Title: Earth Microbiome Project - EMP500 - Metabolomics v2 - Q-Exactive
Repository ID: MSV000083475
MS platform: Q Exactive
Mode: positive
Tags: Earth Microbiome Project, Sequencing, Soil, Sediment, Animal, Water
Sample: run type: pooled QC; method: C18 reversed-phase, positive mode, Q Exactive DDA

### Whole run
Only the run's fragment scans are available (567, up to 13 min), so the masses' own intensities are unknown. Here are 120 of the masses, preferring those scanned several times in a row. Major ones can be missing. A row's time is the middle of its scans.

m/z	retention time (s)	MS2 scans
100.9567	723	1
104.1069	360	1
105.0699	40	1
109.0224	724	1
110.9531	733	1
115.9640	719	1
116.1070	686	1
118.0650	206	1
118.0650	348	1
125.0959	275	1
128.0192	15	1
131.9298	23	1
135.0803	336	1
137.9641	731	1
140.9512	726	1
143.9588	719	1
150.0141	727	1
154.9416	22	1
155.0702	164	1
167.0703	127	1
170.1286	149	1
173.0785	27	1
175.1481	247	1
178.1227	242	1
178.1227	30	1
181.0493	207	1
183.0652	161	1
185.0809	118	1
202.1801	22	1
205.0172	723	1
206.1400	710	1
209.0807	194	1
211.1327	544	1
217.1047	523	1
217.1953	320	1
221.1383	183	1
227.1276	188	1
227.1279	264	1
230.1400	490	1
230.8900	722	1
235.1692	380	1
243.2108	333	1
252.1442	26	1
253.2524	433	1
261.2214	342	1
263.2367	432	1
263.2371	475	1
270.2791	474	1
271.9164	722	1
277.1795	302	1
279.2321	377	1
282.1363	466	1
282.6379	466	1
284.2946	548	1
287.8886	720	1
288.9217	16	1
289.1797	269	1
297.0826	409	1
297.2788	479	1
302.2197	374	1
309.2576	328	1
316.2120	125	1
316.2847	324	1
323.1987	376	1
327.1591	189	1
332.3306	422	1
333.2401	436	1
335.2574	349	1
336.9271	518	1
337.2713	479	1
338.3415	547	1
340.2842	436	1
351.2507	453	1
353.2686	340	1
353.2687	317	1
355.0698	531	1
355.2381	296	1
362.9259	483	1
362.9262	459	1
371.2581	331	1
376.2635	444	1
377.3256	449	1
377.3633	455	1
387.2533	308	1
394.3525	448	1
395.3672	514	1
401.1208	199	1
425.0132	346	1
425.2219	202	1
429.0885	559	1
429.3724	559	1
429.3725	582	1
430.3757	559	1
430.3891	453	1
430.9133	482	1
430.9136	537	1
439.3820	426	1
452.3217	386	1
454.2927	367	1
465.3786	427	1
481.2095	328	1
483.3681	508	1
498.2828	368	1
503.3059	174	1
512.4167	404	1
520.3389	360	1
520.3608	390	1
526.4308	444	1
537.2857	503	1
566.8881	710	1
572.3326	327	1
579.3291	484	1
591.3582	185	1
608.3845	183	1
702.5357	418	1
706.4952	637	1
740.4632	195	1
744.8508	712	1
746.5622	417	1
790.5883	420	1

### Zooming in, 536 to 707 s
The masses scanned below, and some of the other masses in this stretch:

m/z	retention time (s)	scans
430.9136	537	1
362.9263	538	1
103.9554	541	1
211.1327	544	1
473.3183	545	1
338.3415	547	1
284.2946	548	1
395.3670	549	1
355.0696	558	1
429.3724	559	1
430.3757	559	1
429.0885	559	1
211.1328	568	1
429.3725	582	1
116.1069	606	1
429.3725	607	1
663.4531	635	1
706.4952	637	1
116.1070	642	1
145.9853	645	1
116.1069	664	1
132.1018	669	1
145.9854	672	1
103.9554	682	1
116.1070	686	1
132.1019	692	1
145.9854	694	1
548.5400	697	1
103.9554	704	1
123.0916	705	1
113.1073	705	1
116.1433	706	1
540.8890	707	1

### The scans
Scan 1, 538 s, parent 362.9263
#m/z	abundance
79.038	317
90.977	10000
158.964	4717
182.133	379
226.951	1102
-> Reads as salt cluster ion.

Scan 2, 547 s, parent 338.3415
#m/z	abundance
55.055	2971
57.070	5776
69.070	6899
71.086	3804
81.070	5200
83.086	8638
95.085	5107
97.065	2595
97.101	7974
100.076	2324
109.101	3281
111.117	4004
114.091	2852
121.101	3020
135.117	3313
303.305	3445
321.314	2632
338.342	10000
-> Ion C22H44NO+, likely [M+H]+ of C22H43NO; structure open. Class: Fatty Acyls.
Fragment ions: 338.342 C22H44NO+ (precursor) | 321.314 C22H41O+ (loss of NH3) | 303.305 C22H39+ (loss of H2O + NH3) | 135.117 C10H15+ | 121.101 C9H13+ | 114.091 C6H12NO+ | 111.117 C8H15+ | 109.101 C8H13+ | 100.076 C5H10NO+ | 97.101 C7H13+ | 97.065 C6H9O+ | 95.085 C7H11+ | 83.086 C6H11+ | 81.070 C6H9+ | 71.086 C5H11+ | 69.070 C5H9+ | 57.070 C4H9+ | 55.055 C4H7+

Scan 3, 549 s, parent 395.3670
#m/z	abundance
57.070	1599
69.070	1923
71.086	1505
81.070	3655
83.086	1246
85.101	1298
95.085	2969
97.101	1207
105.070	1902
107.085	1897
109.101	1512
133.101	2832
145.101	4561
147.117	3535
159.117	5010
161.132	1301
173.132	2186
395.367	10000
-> Ion C29H47+, likely [M+H-2H2O]+ of C29H50O2; structure open. Class: Steroids and steroid derivatives.
Fragment ions: 395.367 C29H47+ (precursor) | 173.132 C13H17+ | 161.132 C12H17+ | 159.117 C12H15+ | 147.117 C11H15+ | 145.101 C11H13+ | 133.101 C10H13+ | 109.101 C8H13+ | 107.085 C8H11+ | 105.070 C8H9+ | 97.101 C7H13+ | 95.085 C7H11+ | 85.101 C6H13+ | 83.086 C6H11+ | 81.070 C6H9+ | 71.086 C5H11+ | 69.070 C5H9+ | 57.070 C4H9+

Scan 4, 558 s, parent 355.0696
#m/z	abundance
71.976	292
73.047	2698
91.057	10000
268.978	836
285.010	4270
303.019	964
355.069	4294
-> Reads as siloxane background ion.

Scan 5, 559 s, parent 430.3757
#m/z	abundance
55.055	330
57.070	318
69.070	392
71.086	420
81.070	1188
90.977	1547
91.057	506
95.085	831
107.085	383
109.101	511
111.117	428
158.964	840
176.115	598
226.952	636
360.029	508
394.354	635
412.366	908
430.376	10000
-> Tentative composition C29H49O2+. The selected precursor is its M+1 isotope peak.

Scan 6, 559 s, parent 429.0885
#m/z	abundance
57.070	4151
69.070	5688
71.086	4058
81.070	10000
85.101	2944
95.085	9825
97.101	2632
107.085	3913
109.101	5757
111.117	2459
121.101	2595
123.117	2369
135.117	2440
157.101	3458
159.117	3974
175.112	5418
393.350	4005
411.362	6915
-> Reads as siloxane background ion. This scan alone may not settle the call.

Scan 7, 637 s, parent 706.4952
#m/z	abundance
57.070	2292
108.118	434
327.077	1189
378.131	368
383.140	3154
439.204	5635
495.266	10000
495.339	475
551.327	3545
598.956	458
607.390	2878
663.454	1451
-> Tentative formulas, best first: C44H69NO4P+, score 0.12.

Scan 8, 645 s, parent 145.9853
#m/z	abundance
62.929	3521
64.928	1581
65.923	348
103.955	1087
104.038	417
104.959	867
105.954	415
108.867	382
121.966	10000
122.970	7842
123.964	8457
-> Reads as inorganic or metal-containing ion.

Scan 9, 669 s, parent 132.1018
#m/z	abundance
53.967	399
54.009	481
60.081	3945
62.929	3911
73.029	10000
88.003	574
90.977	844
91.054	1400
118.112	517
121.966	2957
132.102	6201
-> Ion C6H14NO2+, likely [M]+ of C6H14NO2; structure open. Class: Organonitrogen compounds.
Fragment ions: 132.102 C6H14NO2+ (precursor) | 73.029 C3H5O2+ (loss of C3H9N) | 60.081 C3H10N+ (loss of C3H4O2)
Possible structures (probability): 2-formyloxyethyl(trimethyl)azanium, C[N+](C)(C)CCOC=O as [M]+ (0.32) | Beta-alanine betaine, C[N+](C)(C)CCC(=O)[O-] as [M+H]+ (0.11) | not listed (0.57)

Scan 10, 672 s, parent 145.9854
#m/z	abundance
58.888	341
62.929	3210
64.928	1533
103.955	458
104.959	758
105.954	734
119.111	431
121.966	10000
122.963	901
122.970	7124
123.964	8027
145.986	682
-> Reads as inorganic or metal-containing ion.

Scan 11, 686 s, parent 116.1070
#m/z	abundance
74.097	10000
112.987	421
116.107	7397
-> The ion is C6H14NO+. Class: Carboxylic acids and derivatives. This scan alone may not settle the call.
Fragment ions: 116.107 C6H14NO+ (precursor) | 74.097 C4H12N+ (loss of C2H2O)

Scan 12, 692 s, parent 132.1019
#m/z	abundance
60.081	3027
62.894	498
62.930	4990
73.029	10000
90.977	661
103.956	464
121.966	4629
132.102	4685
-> Ion C6H14NO2+, likely [M]+ of C6H14NO2; structure open. Class: Organonitrogen compounds.
Fragment ions: 132.102 C6H14NO2+ (precursor) | 73.029 C3H5O2+ (loss of C3H9N) | 60.081 C3H10N+ (loss of C3H4O2)
Possible structures (probability): 2-formyloxyethyl(trimethyl)azanium, C[N+](C)(C)CCOC=O as [M]+ (0.32) | Beta-alanine betaine, C[N+](C)(C)CCC(=O)[O-] as [M+H]+ (0.11) | not listed (0.57)

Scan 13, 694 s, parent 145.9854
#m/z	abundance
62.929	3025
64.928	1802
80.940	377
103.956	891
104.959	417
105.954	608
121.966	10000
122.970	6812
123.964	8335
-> Reads as inorganic or metal-containing ion.

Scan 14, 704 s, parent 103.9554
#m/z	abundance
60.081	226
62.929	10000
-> Reads as inorganic or metal-containing ion. This scan alone may not settle the call.

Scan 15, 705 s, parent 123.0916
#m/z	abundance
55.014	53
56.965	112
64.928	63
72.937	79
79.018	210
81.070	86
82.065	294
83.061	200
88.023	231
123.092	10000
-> Tentative composition C7H11N2+.

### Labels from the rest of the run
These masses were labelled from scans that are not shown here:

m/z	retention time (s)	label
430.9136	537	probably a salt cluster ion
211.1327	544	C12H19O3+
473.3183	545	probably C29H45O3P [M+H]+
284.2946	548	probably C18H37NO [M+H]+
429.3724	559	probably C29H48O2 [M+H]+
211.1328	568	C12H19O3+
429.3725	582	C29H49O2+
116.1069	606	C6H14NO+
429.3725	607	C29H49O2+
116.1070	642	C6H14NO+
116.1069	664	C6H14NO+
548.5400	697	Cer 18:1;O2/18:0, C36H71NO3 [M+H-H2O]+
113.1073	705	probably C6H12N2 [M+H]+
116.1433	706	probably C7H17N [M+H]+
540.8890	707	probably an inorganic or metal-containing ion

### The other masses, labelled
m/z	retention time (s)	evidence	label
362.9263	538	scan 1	probably a salt cluster ion
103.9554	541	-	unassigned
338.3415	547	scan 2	probably C22H43NO [M+H]+
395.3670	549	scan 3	probably C29H50O2 [M+H-2H2O]+
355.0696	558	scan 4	probably a siloxane background ion
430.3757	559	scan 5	perhaps an isotope peak of C29H49O2+
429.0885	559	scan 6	probably a siloxane background ion
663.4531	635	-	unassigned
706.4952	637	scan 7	unassigned
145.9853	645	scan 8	probably an inorganic or metal-containing ion
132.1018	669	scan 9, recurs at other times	probably C6H14NO2 [M]+ (perhaps background, or a peak's tail)
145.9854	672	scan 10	probably an inorganic or metal-containing ion
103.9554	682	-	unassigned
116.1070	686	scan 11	probably C6H14NO+
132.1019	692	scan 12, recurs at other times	probably C6H14NO2 [M]+ (perhaps background, or a peak's tail)
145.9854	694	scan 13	probably an inorganic or metal-containing ion
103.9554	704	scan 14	probably an inorganic or metal-containing ion
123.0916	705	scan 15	tentatively C7H11N2+